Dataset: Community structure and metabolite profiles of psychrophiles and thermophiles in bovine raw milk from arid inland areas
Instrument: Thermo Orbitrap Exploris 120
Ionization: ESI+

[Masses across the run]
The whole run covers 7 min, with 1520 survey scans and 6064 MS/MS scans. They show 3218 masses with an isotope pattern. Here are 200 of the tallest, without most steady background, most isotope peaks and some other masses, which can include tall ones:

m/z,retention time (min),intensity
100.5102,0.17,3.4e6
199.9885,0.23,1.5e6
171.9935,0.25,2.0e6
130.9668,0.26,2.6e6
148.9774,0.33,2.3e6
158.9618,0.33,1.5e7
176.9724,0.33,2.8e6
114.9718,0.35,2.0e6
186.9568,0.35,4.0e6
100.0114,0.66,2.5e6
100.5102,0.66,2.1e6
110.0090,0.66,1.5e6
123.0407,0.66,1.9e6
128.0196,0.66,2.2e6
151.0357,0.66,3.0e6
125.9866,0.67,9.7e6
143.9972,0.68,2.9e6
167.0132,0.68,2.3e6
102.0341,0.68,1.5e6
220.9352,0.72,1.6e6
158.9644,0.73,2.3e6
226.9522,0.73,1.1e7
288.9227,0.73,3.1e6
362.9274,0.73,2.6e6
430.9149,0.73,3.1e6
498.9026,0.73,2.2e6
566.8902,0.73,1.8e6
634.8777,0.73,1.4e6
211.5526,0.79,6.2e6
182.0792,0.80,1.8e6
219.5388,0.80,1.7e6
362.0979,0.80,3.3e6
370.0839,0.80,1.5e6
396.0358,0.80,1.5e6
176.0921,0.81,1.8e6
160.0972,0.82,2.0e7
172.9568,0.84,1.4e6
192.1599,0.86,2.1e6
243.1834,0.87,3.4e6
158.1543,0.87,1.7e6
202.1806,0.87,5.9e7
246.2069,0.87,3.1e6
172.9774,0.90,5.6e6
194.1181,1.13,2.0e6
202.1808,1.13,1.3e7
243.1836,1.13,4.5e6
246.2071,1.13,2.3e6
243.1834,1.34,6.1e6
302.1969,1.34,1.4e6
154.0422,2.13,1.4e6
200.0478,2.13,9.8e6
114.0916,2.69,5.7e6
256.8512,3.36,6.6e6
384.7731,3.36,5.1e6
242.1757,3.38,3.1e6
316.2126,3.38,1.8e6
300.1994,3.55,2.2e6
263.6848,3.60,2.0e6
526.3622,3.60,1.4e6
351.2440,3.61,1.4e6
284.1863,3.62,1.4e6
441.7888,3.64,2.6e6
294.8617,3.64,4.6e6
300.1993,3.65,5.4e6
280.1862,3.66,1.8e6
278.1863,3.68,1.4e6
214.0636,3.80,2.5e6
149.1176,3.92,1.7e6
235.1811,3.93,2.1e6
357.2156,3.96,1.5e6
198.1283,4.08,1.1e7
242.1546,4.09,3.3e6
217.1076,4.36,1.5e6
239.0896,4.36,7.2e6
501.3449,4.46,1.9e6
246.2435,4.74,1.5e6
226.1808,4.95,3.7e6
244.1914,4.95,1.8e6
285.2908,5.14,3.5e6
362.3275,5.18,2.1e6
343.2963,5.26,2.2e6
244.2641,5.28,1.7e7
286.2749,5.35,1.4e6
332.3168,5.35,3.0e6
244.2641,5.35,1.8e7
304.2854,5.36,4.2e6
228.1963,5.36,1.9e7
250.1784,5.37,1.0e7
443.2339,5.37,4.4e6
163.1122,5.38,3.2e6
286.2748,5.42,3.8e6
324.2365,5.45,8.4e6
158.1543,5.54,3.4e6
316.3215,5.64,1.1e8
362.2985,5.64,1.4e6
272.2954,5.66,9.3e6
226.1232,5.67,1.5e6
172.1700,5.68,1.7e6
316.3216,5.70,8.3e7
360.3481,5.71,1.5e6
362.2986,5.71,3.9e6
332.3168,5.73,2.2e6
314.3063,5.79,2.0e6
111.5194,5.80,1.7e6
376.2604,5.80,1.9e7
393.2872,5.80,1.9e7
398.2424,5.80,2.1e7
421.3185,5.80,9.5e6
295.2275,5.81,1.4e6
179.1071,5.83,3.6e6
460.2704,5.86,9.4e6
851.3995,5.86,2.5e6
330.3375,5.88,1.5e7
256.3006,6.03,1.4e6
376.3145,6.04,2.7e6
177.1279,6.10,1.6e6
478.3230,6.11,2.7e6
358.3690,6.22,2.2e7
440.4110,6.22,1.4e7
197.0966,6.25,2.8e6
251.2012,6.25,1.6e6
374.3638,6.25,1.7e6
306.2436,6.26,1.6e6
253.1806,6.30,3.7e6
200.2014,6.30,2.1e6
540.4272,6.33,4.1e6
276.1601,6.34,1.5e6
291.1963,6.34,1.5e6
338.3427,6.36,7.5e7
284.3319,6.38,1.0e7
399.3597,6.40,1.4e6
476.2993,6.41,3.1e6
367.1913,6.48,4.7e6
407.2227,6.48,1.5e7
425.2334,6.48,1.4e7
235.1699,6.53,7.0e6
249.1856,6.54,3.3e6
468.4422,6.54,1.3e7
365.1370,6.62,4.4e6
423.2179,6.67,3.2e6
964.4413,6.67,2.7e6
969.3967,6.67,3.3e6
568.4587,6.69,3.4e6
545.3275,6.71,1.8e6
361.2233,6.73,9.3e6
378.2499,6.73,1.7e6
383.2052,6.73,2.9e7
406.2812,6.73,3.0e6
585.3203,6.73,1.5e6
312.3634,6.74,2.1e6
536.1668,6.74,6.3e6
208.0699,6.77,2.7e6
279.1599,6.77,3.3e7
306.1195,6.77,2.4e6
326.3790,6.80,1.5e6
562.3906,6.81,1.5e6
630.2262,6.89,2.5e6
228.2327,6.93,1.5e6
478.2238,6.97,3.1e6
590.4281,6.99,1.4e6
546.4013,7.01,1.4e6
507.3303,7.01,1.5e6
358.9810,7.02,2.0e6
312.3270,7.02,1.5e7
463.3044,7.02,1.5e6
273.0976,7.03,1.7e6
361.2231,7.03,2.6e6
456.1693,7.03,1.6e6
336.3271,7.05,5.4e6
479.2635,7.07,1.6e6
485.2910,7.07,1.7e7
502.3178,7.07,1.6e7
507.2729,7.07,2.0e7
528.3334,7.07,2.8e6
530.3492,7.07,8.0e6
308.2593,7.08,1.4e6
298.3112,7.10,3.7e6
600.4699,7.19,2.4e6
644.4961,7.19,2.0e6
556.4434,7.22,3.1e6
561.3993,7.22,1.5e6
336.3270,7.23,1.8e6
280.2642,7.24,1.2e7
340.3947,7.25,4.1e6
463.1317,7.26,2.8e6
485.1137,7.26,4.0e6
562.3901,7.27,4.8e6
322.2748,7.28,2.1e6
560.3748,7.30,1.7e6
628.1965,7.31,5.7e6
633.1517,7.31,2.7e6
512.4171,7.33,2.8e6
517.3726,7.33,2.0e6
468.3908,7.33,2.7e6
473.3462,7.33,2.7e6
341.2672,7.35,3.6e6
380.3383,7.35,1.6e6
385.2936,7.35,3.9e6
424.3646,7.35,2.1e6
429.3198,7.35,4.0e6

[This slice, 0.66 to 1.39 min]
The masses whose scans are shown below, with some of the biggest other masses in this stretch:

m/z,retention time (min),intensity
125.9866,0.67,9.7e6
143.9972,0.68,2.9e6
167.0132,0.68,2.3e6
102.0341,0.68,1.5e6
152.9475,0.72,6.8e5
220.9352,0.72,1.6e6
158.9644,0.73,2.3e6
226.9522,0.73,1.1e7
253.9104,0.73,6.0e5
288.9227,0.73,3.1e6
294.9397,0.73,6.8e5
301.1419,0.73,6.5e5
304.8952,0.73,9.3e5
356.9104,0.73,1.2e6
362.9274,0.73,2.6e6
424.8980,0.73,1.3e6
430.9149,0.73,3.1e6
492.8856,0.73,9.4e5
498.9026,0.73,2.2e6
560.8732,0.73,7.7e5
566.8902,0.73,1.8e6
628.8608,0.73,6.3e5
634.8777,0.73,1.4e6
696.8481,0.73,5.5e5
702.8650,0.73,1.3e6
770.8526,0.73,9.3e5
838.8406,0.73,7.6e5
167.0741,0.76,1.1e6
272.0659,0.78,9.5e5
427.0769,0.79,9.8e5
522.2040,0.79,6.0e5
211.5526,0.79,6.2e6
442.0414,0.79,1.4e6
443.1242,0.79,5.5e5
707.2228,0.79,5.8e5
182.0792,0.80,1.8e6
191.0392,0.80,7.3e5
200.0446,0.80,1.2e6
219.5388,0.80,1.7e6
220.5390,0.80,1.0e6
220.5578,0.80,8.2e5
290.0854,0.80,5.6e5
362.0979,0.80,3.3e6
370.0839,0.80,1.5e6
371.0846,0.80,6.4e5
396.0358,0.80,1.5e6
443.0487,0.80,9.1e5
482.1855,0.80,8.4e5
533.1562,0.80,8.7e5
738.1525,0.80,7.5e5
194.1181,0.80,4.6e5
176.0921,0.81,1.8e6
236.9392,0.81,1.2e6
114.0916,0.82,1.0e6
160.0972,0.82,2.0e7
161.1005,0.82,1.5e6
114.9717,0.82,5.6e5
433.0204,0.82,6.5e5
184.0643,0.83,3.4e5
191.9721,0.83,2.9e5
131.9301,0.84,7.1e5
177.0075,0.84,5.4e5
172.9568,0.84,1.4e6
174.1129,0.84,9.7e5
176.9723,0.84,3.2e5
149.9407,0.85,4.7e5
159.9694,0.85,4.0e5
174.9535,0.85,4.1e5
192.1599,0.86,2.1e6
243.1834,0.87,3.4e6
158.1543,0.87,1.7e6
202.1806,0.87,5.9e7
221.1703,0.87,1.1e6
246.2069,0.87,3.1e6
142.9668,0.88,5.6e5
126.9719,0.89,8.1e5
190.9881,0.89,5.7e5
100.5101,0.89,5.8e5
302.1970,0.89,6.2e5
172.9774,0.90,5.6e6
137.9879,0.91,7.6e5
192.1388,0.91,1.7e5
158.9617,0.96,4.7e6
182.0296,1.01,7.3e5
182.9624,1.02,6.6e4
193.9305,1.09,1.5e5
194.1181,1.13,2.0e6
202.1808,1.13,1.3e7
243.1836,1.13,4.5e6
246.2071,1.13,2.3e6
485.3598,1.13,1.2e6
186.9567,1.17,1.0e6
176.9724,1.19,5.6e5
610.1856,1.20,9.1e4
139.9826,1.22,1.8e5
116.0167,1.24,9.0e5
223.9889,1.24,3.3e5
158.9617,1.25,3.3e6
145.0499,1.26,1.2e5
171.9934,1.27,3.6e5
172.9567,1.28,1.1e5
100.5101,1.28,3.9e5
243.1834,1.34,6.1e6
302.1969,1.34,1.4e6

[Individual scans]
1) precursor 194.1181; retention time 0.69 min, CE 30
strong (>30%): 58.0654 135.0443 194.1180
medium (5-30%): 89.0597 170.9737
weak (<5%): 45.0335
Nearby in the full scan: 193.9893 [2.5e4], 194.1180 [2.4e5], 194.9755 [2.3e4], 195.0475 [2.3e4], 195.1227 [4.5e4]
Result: [M]+ of C11H16NO2; best candidate, uncertain: (4-carboxyphenyl)methyl-trimethylazanium, C[N+](C)(C)Cc1ccc(C(=O)O)cc1.
Possible structures for C11H16NO2 [M]+ (probability):
0.57 (4-carboxyphenyl)methyl-trimethylazanium, C[N+](C)(C)Cc1ccc(C(=O)O)cc1
0.06 (3-carboxyphenyl)methyl-trimethylazanium, C[N+](C)(C)Cc1cccc(C(=O)O)c1
0.37 other
Peak assignments:
45.0335 C2H5O+
58.0654 C3H8N+
135.0443 C8H7O2+ (loss of C3H9N)
194.1180 C11H16NO2+ precursor

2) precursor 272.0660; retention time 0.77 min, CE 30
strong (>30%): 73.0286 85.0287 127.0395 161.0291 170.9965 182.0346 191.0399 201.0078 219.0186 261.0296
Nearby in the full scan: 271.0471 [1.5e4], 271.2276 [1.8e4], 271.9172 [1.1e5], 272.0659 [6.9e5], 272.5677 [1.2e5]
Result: Reads as multiply charged ion. Another ion of the same compound would help confirm this.

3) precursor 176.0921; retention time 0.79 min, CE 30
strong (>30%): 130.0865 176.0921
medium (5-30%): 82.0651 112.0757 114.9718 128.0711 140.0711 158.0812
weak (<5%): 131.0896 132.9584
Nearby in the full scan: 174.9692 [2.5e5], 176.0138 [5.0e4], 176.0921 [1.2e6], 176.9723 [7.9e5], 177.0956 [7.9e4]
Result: Likely formula C7H13NO4 ([M+H]+, ion C7H14NO4+). Class: Carboxylic acids and derivatives.
Possible structures for C7H13NO4 [M+H]+ (probability):
0.18 2-(dimethylamino)pentanedioic acid, CN(C)C(CCC(=O)O)C(=O)O
0.03 2-(ethylamino)pentanedioic acid, CCNC(CCC(=O)O)C(=O)O
0.79 other
Peak assignments:
82.0651 C5H8N+ (loss of C2H6O4)
112.0757 C6H10NO+ (loss of CH2O2 + H2O)
128.0711 C6H10NO2+ (loss of CH4O2)
130.0865 C6H12NO2+ (loss of CH2O2)
140.0711 C7H10NO2+ (loss of 2 H2O)
158.0812 C7H12NO3+ (loss of H2O)
176.0921 C7H14NO4+ precursor

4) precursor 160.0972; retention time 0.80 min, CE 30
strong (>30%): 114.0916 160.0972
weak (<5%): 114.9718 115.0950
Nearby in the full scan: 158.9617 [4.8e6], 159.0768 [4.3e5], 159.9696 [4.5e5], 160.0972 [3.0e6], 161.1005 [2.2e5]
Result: Likely formula C7H13NO3 ([M+H]+, ion C7H14NO3+). Class: Carboxylic acids and derivatives.
Peak assignments:
114.0916 C6H12NO+ (loss of CH2O2)
160.0972 C7H14NO3+ precursor

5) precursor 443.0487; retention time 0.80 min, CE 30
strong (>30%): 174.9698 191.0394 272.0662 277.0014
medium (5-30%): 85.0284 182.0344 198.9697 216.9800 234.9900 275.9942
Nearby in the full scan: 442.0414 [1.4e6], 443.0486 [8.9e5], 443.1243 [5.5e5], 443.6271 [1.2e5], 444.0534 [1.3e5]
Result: By mass alone: 85.0284 C4H5O2+. No confident formula. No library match.

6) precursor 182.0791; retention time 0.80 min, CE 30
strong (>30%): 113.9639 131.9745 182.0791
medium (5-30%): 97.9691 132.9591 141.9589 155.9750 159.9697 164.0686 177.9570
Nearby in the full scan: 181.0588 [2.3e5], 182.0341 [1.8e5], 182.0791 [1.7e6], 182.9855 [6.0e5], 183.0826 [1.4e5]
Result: Comes out with scan 4, and the two masses fit one molecule, C7H13NO3, as [M+H]+ there and [M+Na]+ here. The ion is then C7H13NNaO3+.

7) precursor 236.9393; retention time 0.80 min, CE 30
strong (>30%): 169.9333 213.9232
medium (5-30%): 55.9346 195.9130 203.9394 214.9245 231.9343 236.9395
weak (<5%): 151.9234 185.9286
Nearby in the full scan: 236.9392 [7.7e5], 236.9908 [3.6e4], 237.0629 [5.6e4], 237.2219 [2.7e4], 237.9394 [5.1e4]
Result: Reads as iron adduct ion (FeC4H7NO5S+).

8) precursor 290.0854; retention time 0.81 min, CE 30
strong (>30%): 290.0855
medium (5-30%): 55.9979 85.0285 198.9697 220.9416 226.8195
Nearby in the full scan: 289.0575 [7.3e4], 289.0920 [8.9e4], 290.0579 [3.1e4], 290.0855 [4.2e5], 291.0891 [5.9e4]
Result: Ion formula probably C9H17NNaO8+. Another ion of the same compound would help confirm this.

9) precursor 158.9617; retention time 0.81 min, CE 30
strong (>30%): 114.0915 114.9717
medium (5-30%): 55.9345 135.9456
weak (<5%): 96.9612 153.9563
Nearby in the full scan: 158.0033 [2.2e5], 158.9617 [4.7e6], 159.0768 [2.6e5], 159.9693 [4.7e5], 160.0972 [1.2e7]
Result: Reads as salt cluster ion.

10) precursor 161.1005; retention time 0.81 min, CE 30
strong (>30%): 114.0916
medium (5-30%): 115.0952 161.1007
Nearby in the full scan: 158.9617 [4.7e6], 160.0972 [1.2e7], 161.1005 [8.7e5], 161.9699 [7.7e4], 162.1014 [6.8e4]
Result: Likely formula C7H13NO3 ([M+H]+, ion C7H14NO3+). Class: Carboxylic acids and derivatives. The selected precursor is its M+1 isotope peak.

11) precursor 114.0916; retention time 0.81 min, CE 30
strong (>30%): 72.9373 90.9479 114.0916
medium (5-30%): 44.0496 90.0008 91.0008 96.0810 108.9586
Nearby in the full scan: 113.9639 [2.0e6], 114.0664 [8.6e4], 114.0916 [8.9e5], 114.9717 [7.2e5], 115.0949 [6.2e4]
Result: Appears at about the same time as scan 4, whose fragments include this mass, so it may be a piece broken off in the ion source. Going by this scan only: Ion formula probably C6H12NO+. Some main peaks are unassigned, so the spectrum may be mixed. The spectrum may be mixed.

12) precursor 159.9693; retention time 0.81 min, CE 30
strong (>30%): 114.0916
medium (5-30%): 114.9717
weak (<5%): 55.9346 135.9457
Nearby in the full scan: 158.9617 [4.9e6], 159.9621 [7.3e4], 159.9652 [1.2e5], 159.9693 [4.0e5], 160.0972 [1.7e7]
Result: Reads as inorganic or metal-containing ion. A better scan would help confirm this. The spectrum may be mixed.

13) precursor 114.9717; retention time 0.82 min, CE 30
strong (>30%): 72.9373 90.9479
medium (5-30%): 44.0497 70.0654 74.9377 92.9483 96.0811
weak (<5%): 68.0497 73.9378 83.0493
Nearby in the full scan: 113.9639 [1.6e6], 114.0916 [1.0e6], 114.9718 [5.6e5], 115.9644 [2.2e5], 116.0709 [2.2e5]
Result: Reads as inorganic or metal-containing ion.

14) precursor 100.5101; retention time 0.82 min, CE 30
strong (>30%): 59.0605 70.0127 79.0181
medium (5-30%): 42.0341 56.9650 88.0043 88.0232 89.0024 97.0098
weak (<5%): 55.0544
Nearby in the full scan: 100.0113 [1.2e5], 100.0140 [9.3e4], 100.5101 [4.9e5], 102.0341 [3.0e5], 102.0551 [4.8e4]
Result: No confident formula. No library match.

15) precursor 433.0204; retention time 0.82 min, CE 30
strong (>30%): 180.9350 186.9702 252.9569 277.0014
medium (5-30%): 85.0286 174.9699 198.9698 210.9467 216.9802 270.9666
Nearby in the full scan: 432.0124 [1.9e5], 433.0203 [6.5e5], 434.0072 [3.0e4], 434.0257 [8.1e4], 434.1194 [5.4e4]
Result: Neutral losses: C6H10O5 to 270.9666, C6H12O6 to 252.9569. By mass alone: 85.0286 C4H5O2+. No confident formula. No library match.

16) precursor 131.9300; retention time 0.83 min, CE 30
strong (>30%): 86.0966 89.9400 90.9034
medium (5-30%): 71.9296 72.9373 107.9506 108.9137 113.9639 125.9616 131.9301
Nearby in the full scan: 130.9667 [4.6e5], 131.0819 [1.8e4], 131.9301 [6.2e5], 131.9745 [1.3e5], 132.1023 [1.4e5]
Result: Reads as inorganic or metal-containing ion. A better scan would help confirm this.

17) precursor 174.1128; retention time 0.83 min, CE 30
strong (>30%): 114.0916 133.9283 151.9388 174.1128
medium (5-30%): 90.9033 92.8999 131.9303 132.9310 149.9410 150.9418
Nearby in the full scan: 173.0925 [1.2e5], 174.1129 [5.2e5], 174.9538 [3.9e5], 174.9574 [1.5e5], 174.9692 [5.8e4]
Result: Likely formula C8H15NO3 ([M+H]+, ion C8H16NO3+).

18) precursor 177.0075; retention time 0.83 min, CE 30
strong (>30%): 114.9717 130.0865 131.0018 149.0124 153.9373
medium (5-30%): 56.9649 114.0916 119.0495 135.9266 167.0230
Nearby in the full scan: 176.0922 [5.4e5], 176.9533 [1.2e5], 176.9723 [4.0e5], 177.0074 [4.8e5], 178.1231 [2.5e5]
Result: Reads as iron adduct ion (FeC2H9N4O2+). The spectrum may be mixed.

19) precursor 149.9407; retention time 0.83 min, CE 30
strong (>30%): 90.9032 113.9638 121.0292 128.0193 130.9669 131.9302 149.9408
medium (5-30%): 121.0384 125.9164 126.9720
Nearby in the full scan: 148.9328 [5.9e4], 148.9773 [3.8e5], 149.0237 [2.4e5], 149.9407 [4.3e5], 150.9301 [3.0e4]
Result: Neutral losses: H2O to 131.9302, HCl to 113.9638. No confident formula. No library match.

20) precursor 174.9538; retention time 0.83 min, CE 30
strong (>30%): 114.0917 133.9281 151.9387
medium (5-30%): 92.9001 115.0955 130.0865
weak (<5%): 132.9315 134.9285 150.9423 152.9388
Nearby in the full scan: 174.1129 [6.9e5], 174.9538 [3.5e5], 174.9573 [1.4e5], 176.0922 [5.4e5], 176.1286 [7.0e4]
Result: No confident formula. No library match.

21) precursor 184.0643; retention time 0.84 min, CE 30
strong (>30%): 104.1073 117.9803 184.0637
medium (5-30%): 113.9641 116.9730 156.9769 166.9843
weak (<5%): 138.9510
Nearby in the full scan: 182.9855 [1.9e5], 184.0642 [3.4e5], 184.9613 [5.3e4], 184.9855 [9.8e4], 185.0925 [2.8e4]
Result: Likely formula C5H13NO4S ([M+H]+, ion C5H14NO4S+).
Possible structures for C5H13NO4S [M+H]+ (probability):
0.47 choline sulfate, C[N+](C)(C)CCOS(=O)(=O)[O-]
0.03 CCCNCCOS(=O)(=O)O (in silico)
0.50 other
Peak assignments:
104.1073 C5H14NO+ (loss of SO3)
184.0637 C5H14NO4S+ precursor

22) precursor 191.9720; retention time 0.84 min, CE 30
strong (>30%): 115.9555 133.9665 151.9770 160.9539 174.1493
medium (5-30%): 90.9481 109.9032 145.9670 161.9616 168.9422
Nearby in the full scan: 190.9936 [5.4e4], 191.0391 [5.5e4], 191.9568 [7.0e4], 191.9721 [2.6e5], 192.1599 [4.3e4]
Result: Reads as inorganic or metal-containing ion. A better scan would help confirm this.

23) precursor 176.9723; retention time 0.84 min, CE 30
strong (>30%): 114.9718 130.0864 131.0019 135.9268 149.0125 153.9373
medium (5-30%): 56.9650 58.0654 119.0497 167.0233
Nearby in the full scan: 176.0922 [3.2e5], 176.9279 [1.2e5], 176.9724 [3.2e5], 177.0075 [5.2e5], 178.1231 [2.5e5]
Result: Reads as iron adduct ion (FeC4H6N2ONa+). The spectrum may be mixed.

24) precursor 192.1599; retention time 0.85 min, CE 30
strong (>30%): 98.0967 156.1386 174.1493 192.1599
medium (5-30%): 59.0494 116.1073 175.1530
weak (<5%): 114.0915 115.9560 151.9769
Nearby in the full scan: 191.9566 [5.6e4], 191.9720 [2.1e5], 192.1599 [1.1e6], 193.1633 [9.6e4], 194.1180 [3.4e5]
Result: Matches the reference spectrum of Triisopropanolamine. Formula C9H21NO3, ion [M+H]+, structure CC(O)CN(CC(C)O)CC(C)O.
Peak assignments:
59.0494 C3H7O+
98.0967 C6H12N+
114.0915 C6H12NO+
116.1073 C6H14NO+ (loss of C3H8O2)
156.1386 C9H18NO+ (loss of 2 H2O)
174.1493 C9H20NO2+ (loss of H2O)
192.1599 C9H22NO3+ precursor

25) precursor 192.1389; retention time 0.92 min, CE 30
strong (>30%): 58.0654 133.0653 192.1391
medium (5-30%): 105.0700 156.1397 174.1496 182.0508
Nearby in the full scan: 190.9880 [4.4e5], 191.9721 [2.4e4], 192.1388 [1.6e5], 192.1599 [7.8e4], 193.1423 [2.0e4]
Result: Composition C12H18NO+; not identified further.
Peak assignments:
58.0654 C3H8N+
105.0700 C8H9+ (loss of C4H9NO)
133.0653 C9H9O+ (loss of C3H9N)
192.1391 C12H18NO+ precursor

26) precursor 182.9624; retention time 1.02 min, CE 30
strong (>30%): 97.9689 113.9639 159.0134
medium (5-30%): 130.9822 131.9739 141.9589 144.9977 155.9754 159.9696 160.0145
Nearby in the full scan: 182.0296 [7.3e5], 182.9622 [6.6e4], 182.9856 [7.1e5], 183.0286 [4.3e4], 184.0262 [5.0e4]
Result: Reads as inorganic or metal-containing ion. The spectrum may be mixed.

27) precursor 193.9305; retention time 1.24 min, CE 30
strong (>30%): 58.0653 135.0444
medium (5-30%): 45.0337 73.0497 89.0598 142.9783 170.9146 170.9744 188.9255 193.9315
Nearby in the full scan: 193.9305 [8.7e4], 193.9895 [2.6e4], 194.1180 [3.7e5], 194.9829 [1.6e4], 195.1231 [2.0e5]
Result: No confident formula. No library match. The spectrum may be mixed.

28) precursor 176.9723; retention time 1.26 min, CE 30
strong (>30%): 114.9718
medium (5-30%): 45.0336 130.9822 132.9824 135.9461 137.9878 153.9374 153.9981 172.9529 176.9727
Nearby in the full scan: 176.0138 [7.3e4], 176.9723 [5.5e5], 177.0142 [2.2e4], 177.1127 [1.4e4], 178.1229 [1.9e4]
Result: Reads as inorganic or metal-containing ion.

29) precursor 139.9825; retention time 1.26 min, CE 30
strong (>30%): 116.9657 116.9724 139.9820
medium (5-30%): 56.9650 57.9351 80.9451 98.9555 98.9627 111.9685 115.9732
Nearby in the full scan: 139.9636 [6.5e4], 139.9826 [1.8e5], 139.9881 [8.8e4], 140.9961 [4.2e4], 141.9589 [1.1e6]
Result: Reads as inorganic or metal-containing ion.

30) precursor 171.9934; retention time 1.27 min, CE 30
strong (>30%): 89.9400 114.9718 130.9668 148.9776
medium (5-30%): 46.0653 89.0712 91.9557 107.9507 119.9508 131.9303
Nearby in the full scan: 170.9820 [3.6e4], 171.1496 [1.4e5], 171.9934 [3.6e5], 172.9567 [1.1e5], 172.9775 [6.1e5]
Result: Reads as inorganic or metal-containing ion.

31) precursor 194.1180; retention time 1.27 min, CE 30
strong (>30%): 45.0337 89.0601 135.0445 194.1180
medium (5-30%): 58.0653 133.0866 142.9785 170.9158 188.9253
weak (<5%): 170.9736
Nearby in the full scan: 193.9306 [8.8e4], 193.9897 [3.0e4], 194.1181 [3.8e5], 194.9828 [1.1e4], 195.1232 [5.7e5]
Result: Neutral losses: C3H9N to 135.0445. By mass alone: 89.0601 C4H9O2+, 58.0653 C3H8N+, 45.0337 C2H5O+. No confident formula. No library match.

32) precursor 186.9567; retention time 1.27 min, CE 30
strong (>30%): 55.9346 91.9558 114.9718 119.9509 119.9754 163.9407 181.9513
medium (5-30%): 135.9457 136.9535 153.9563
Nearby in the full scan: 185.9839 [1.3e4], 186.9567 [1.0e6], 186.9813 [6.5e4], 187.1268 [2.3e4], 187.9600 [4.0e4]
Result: Reads as inorganic or metal-containing ion.

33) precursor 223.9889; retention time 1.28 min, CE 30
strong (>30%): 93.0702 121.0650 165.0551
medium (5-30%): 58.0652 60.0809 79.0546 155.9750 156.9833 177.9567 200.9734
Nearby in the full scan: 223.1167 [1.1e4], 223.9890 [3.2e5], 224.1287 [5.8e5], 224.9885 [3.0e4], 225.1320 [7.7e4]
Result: No confident formula. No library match. The spectrum may be mixed.

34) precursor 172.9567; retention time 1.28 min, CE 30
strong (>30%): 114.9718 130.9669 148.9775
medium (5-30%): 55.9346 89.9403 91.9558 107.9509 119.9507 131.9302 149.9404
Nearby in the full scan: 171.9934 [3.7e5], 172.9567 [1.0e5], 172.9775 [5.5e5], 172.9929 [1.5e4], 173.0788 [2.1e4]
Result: Reads as inorganic or metal-containing ion. The spectrum may be mixed.

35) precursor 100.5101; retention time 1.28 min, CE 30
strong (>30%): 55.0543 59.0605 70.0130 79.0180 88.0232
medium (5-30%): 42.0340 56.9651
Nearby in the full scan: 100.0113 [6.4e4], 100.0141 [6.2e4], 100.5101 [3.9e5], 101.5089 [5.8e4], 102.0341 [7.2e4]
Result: No confident formula. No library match.

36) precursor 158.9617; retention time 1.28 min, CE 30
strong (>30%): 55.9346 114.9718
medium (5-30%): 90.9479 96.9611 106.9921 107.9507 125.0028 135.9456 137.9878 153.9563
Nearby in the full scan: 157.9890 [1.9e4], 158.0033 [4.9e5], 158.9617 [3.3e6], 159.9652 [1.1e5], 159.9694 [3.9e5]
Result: Reads as salt cluster ion.

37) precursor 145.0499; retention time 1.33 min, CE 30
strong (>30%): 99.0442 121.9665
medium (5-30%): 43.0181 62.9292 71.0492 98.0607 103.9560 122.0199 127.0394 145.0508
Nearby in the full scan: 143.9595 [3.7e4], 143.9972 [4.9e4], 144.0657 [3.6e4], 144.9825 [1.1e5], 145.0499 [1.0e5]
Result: Composition C6H9O4+; not identified further. Some main peaks are unassigned, so the spectrum may be mixed. The spectrum may be mixed.

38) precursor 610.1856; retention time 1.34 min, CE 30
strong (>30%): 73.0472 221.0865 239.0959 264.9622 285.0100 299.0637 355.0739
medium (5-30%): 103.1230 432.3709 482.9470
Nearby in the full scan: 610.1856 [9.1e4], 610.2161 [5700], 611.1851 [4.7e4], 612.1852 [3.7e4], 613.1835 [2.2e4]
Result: Reads as siloxane background ion.

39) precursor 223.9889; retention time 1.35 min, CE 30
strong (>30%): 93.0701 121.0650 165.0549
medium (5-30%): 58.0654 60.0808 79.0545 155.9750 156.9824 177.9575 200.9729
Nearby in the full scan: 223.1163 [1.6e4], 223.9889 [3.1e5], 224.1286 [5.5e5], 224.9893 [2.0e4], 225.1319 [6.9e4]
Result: No confident formula. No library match. The spectrum may be mixed.

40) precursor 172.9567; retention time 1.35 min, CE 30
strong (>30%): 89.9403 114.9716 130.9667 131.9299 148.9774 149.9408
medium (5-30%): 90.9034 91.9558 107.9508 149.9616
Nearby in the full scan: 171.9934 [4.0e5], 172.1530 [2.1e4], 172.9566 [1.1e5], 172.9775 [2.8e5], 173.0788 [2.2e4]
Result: Reads as inorganic or metal-containing ion. The spectrum may be mixed.

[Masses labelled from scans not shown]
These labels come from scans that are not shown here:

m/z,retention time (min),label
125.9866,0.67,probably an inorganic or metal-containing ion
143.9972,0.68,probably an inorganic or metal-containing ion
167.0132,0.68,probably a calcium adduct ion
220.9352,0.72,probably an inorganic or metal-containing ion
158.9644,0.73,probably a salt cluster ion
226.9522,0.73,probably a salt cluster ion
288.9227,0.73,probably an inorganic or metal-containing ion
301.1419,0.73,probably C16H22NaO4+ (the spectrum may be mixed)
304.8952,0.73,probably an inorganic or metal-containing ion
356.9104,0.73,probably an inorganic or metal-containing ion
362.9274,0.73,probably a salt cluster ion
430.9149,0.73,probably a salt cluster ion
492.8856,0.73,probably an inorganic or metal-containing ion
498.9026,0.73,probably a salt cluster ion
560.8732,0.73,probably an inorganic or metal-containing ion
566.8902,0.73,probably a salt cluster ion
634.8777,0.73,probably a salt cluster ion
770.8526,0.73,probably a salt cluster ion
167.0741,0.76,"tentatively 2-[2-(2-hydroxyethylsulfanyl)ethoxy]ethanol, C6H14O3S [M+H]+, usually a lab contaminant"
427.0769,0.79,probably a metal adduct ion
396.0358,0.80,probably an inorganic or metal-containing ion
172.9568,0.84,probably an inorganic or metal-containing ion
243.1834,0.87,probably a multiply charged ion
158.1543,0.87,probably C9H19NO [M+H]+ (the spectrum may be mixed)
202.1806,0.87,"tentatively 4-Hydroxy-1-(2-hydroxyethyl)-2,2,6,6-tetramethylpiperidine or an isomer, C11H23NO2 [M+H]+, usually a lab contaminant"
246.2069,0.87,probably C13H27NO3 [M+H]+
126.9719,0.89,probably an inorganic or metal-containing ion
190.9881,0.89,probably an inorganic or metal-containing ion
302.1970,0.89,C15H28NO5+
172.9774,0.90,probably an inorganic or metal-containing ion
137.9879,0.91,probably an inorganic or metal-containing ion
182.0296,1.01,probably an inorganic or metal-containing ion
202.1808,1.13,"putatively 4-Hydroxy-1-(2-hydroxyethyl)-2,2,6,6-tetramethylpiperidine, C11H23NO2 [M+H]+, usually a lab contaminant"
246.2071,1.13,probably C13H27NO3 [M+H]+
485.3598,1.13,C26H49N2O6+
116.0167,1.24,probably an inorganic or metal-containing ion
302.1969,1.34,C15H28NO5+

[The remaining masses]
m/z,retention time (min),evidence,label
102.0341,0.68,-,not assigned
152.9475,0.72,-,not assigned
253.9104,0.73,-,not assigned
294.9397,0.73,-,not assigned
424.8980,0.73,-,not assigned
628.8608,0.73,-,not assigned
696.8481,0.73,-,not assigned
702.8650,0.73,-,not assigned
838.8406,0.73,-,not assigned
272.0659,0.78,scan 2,probably a multiply charged ion
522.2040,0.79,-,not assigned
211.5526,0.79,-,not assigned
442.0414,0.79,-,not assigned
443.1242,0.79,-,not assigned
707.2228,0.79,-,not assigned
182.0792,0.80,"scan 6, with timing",probably [M+Na]+ of the molecule that gives 160.0972 (C7H13NO3)
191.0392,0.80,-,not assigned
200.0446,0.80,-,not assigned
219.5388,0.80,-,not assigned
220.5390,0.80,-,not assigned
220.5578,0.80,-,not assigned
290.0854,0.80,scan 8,tentatively C9H17NNaO8+
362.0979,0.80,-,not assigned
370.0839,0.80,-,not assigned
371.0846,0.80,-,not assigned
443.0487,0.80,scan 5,not assigned
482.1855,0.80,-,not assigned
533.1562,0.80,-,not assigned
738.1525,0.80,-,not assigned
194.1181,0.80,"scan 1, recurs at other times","tentatively (4-carboxyphenyl)methyl-trimethylazanium, C11H16NO2 [M]+, usually a lab contaminant (perhaps background, or a peak's tail)"
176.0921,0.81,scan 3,probably C7H13NO4 [M+H]+
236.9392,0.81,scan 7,probably an iron adduct ion
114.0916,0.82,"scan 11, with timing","C6H12NO+, probably an in-source fragment of the molecule that gives 160.0972 (C7H13NO3)"
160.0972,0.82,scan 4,probably C7H13NO3 [M+H]+
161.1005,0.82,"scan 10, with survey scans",probably an isotope peak of 160.0972
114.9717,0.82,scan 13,probably an inorganic or metal-containing ion
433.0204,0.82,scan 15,not assigned
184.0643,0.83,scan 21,probably C5H13NO4S [M+H]+
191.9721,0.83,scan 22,probably an inorganic or metal-containing ion
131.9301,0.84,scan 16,probably an inorganic or metal-containing ion
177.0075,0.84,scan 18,probably an iron adduct ion
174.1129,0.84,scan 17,probably C8H15NO3 [M+H]+
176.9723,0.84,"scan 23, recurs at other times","probably an iron adduct ion (perhaps background, or a peak's tail)"
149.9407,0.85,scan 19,not assigned
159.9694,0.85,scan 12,probably an inorganic or metal-containing ion
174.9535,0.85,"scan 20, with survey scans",probably an isotope peak of 172.9568
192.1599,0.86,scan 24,"putatively Triisopropanolamine, C9H21NO3 [M+H]+, usually a lab contaminant"
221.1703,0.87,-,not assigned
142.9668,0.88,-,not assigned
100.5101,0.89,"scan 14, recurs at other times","not assigned (perhaps background, or a peak's tail)"
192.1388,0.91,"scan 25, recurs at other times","C12H18NO+ (perhaps background, or a peak's tail)"
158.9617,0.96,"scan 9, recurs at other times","probably a salt cluster ion (perhaps background, or a peak's tail)"
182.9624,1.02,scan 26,probably an inorganic or metal-containing ion
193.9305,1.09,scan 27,not assigned
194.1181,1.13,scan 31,not assigned
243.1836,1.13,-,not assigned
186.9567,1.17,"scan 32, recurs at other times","probably an inorganic or metal-containing ion (perhaps background, or a peak's tail)"
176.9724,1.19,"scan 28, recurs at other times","probably an inorganic or metal-containing ion (perhaps background, or a peak's tail)"
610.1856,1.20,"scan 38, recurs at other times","probably a siloxane background ion (perhaps background, or a peak's tail)"
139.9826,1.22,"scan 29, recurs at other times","probably an inorganic or metal-containing ion (perhaps background, or a peak's tail)"
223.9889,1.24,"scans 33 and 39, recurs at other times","not assigned (perhaps background, or a peak's tail)"
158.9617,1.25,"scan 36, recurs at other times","probably a salt cluster ion (perhaps background, or a peak's tail)"
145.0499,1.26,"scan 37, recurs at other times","probably C6H9O4+ (the spectrum may be mixed) (perhaps background, or a peak's tail)"
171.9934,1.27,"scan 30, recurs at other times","probably an inorganic or metal-containing ion (perhaps background, or a peak's tail)"
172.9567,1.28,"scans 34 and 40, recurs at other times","probably an inorganic or metal-containing ion (perhaps background, or a peak's tail)"
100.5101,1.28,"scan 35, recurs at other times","not assigned (perhaps background, or a peak's tail)"
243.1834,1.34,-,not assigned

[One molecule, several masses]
- At 0.82 min, 3 masses probably come from one molecule, C7H13NO3: 160.0972 [M+H]+, 182.0792 [M+Na]+ and 114.0916 fragment.